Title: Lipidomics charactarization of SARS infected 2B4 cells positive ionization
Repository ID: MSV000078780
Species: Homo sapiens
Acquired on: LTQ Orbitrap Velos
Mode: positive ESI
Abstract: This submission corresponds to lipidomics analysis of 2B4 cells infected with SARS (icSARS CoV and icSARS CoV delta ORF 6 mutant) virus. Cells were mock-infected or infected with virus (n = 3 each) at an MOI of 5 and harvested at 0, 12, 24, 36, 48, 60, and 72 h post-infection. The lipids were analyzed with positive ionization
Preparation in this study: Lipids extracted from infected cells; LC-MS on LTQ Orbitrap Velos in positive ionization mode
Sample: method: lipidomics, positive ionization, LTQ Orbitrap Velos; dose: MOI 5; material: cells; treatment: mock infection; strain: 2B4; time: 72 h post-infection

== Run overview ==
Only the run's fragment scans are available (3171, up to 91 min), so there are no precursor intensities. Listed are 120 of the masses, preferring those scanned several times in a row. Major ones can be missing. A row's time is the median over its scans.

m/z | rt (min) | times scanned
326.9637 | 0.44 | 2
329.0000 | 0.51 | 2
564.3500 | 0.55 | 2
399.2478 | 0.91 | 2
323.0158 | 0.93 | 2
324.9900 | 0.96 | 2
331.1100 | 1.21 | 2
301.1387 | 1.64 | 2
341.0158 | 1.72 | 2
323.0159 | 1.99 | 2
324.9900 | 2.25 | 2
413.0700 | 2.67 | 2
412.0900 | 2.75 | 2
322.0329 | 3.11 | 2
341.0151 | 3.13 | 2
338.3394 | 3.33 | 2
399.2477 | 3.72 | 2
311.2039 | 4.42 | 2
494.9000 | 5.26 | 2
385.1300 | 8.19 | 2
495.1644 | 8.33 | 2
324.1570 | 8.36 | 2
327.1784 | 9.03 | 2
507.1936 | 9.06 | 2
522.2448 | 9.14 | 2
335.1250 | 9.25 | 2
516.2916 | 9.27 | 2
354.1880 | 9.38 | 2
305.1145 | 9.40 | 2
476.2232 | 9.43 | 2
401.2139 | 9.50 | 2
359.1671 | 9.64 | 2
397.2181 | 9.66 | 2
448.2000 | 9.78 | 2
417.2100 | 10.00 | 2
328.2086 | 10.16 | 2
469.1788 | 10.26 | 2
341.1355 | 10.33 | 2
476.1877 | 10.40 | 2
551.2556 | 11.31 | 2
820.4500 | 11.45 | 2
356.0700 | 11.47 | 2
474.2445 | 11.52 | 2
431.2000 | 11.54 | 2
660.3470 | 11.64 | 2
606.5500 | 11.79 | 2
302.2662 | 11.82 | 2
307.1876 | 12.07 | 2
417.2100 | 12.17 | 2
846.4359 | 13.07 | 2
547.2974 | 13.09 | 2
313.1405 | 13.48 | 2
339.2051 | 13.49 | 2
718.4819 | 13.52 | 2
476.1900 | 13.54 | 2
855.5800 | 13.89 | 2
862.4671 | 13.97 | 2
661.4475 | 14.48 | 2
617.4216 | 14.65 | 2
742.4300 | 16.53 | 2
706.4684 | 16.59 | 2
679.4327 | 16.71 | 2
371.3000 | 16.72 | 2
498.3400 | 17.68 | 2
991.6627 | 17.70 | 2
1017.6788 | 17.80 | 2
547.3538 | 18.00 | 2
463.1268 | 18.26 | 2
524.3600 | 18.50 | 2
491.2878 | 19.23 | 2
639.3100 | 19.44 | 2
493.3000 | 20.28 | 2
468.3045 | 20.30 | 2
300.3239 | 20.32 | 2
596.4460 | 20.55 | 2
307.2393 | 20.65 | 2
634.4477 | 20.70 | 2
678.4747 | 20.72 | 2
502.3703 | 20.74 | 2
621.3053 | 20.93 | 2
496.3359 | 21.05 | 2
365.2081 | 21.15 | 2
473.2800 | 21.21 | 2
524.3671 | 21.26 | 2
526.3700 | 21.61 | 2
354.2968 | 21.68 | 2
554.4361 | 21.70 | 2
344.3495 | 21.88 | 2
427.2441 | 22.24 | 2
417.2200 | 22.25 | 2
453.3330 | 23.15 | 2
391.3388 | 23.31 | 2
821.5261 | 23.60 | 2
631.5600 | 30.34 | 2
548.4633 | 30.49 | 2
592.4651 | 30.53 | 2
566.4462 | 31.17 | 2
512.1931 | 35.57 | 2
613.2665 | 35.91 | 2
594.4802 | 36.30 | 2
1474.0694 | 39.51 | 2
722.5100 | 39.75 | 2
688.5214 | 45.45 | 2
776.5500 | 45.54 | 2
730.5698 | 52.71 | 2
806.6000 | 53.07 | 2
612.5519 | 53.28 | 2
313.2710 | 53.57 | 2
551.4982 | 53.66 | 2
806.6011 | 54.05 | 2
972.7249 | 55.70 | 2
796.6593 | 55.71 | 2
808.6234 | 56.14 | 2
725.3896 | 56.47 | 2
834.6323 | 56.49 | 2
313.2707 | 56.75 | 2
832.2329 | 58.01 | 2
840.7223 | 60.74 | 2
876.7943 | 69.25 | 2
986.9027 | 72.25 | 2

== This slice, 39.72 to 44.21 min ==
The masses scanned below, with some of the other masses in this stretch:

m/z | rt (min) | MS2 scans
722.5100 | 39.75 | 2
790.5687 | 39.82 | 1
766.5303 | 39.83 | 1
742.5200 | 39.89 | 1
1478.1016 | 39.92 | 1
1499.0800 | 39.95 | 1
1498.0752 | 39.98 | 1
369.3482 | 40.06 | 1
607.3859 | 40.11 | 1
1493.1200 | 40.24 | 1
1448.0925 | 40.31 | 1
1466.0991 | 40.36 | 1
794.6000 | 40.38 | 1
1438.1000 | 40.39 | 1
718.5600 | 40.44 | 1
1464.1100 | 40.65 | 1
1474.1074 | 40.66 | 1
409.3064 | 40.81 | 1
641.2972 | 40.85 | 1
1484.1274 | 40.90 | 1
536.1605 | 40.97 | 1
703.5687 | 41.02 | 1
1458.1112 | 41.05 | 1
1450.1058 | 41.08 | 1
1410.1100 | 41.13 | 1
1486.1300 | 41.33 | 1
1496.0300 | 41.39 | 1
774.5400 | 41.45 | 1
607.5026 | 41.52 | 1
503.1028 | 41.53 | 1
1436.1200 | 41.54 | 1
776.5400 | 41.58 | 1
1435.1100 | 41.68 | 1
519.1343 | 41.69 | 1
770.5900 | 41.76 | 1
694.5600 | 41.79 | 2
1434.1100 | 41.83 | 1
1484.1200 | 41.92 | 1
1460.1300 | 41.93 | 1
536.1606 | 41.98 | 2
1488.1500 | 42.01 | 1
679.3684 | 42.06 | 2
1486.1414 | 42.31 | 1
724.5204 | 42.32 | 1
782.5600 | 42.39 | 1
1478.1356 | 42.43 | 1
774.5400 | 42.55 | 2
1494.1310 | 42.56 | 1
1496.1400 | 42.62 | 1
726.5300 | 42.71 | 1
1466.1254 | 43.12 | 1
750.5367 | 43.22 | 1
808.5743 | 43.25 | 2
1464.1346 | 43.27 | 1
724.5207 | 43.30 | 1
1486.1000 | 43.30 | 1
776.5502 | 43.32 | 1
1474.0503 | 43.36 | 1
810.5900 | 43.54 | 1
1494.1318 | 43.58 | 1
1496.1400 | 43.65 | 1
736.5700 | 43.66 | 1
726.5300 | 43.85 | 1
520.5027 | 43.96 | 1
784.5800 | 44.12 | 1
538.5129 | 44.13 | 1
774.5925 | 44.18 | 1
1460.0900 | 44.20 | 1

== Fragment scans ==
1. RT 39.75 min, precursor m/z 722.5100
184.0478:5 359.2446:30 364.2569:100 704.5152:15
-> Ion formula probably C41H73NO7P+. This scan alone may not settle the call.
Peak formulas, by exact mass:
- 364.2569 C18H39NO4P+

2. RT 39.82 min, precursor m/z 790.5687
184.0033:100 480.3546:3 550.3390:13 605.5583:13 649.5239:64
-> Ion formula probably C46H81NO7P+. This scan alone may not settle the call.

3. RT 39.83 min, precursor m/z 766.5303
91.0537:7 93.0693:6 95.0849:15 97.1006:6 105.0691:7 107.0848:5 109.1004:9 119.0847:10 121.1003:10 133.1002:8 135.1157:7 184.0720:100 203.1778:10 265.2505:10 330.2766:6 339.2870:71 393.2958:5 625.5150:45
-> Composition C43H77NO8P+; not identified further.
Peak formulas, by exact mass:
- 91.0537 C7H7+
- 93.0693 C7H9+
- 95.0849 C7H11+
- 97.1006 C7H13+
- 105.0691 C8H9+
- 107.0848 C8H11+
- 109.1004 C8H13+
- 119.0847 C9H11+
- 121.1003 C9H13+
- 133.1002 C10H13+
- 135.1157 C10H15+
- 184.0720 C5H15NO4P+
- 203.1778 C15H23+
- 265.2505 C18H33O+
- 330.2766 C22H36NO+
- 339.2870 C21H39O3+
- 393.2958 C24H41O4+
- 625.5150 C41H69O4+

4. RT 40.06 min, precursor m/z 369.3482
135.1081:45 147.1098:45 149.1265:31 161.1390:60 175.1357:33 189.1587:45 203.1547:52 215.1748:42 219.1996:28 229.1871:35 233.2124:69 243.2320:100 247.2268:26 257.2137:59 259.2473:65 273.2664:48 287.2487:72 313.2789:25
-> Ion formula probably C27H45+. This scan alone may not settle the call. Much of the strong signal is not assigned to this ion.

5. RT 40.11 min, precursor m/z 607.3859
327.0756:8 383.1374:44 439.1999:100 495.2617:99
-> Likely formula C38H55O4P ([M+H]+, ion C38H56O4P+).
Chance of each structure for C38H55O4P [M+H]+:
- CC(C)(C)c1ccc(OP(=O)(Oc2ccc(C(C)(C)C)cc2C(C)(C)C)Oc2ccc(C(C)(C)C)cc2C(C)(C)C)cc1 (in silico) (16%)
- (2-tert-butylphenyl) bis(2,4-ditert-butylphenyl) phosphate, CC(C)(C)c1ccc(OP(=O)(Oc2ccccc2C(C)(C)C)Oc2ccc(C(C)(C)C)cc2C(C)(C)C)c(C(C)(C)C)c1 (4%)
- none of these (80%)
Peak formulas, by exact mass:
- 327.0756 C18H16O4P+
- 383.1374 C22H24O4P+
- 439.1999 C26H32O4P+
- 495.2617 C30H40O4P+

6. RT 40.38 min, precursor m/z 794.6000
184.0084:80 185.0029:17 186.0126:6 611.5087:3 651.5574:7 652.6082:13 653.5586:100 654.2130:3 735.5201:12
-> Ion formula probably C46H85NO7P+. This scan alone may not settle the call.

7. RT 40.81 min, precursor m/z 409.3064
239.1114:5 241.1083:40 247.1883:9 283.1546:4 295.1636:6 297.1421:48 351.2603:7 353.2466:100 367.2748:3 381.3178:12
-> Ion formula probably C28H41O2+. This scan alone may not settle the call.

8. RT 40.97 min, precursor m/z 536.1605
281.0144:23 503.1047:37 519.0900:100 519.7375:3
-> Reads as siloxane background ion. This scan alone may not settle the call.

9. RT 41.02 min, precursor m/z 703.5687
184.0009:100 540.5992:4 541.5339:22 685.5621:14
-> Composition C39H80N2O6P+; not identified further.

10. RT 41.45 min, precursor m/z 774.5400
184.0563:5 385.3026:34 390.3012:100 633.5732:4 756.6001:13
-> Ion formula probably C45H77NO7P+. Likely class: Glycerophospholipids. This scan alone may not settle the call.

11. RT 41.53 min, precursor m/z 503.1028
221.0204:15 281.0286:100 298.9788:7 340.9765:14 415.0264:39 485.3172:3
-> Reads as siloxane background ion. This scan alone may not settle the call.

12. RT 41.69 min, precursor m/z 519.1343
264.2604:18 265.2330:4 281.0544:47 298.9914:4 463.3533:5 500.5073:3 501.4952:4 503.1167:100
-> Reads as siloxane background ion. This scan alone may not settle the call.

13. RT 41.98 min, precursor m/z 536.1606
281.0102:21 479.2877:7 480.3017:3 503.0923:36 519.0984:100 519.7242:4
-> Reads as siloxane background ion. This scan alone may not settle the call.

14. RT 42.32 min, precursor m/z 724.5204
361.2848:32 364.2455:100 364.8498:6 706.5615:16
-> Ion formula probably C41H75NO7P+. This scan alone may not settle the call.
Peak formulas, by exact mass:
- 364.2455 C21H34NO4+

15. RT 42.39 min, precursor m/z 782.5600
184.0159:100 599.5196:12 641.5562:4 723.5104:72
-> Ion formula probably C42H82NNaO8P+. This scan alone may not settle the call.

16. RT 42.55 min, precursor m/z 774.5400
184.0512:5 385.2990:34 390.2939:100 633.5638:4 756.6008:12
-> Ion formula probably C45H77NO7P+. This scan alone may not settle the call.

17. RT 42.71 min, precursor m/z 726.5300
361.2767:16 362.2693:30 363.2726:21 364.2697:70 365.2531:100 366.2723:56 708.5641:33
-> Ion formula probably C41H75NO7P+. The selected precursor is its M+2 isotope peak.

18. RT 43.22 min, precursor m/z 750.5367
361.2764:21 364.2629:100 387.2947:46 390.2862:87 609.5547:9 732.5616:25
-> Ion formula probably C43H77NO7P+. This scan alone may not settle the call.

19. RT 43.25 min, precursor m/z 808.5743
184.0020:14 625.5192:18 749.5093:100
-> Ion formula probably C44H84NNaO8P+.

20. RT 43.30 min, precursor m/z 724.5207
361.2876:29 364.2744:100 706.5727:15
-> Ion formula probably C41H75NO7P+. This scan alone may not settle the call.
Peak formulas, by exact mass:
- 361.2876 C27H37+

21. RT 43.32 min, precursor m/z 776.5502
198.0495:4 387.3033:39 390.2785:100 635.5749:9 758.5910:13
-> Ion formula probably C45H79NO7P+. This scan alone may not settle the call.

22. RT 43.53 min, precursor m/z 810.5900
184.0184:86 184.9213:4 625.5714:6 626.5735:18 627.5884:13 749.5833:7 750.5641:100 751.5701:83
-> Ion formula probably C46H85NO8P+. This scan alone may not settle the call. Much of the strong signal is not assigned to this ion.

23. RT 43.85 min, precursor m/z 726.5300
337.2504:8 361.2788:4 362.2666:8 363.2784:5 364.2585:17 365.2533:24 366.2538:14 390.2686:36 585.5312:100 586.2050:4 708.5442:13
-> Ion formula probably C41H75NO7P+. The selected precursor is its M+2 isotope peak.

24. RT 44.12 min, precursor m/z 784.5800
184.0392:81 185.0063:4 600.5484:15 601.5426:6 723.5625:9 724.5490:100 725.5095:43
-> Ion formula probably C44H83NO8P+.

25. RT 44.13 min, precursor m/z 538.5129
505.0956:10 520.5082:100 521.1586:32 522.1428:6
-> Ion formula probably C34H68NO3+. This scan alone may not settle the call.

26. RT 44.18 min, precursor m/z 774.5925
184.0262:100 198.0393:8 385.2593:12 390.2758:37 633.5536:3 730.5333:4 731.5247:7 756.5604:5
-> Ion formula probably C43H85NO8P+. This scan alone may not settle the call.
Peak formulas, by exact mass:
- 184.0262 C8H9O3P+•
- 385.2593 C24H35NO3+•
- 390.2758 C27H36NO+

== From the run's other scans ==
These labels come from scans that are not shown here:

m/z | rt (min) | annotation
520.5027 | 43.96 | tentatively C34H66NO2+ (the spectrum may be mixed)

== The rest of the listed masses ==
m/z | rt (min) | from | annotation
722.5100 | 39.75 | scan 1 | tentatively C41H73NO7P+
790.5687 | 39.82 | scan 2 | tentatively C46H81NO7P+
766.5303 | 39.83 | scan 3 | C43H77NO8P+
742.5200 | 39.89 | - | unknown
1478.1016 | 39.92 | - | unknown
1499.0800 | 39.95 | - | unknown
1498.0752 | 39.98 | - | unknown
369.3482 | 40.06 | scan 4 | tentatively C27H45+ (the spectrum may be mixed)
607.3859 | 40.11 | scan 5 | probably C38H55O4P [M+H]+
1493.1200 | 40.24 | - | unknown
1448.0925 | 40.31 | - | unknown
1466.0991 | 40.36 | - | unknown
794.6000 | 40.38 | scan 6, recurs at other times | tentatively C46H85NO7P+ (perhaps background, or a peak's tail)
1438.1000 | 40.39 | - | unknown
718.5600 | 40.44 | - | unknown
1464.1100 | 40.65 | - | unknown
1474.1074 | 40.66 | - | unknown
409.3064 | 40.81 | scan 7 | tentatively C28H41O2+
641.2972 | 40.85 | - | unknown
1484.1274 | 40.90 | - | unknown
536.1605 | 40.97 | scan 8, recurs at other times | probably a siloxane background ion (perhaps background, or a peak's tail)
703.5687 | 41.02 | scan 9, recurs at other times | probably C39H80N2O6P+ (perhaps background, or a peak's tail)
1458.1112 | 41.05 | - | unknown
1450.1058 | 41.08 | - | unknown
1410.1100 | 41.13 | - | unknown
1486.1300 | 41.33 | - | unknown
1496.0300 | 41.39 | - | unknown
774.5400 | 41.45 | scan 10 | tentatively C45H77NO7P+
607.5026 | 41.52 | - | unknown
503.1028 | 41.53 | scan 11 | probably a siloxane background ion
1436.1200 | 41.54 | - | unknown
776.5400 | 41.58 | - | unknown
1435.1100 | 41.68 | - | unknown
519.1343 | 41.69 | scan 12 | probably a siloxane background ion
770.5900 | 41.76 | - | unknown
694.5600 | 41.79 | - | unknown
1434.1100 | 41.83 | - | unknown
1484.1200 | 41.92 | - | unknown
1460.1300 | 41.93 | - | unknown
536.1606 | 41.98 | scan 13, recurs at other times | probably a siloxane background ion (perhaps background, or a peak's tail)
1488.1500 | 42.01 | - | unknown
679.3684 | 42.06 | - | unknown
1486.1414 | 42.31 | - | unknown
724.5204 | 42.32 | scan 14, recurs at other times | tentatively C41H75NO7P+ (perhaps background, or a peak's tail)
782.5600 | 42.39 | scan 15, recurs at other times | tentatively C42H82NNaO8P+ (perhaps background, or a peak's tail)
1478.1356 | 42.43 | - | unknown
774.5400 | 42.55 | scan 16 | tentatively C45H77NO7P+
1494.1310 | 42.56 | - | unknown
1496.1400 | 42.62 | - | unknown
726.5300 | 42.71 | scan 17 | perhaps an isotope peak of C41H75NO7P+
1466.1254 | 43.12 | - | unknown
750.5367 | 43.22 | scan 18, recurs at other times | tentatively C43H77NO7P+ (perhaps background, or a peak's tail)
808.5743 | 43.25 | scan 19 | tentatively C44H84NNaO8P+
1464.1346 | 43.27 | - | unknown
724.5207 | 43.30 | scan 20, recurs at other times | tentatively C41H75NO7P+ (perhaps background, or a peak's tail)
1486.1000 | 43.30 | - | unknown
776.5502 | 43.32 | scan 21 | tentatively C45H79NO7P+
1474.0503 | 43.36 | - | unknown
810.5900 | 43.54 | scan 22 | tentatively C46H85NO8P+ (the spectrum may be mixed)
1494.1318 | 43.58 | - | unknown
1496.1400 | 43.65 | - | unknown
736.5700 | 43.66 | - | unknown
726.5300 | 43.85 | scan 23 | perhaps an isotope peak of C41H75NO7P+
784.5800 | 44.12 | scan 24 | tentatively C44H83NO8P+
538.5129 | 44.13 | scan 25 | tentatively C34H68NO3+
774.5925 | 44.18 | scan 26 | tentatively C43H85NO8P+
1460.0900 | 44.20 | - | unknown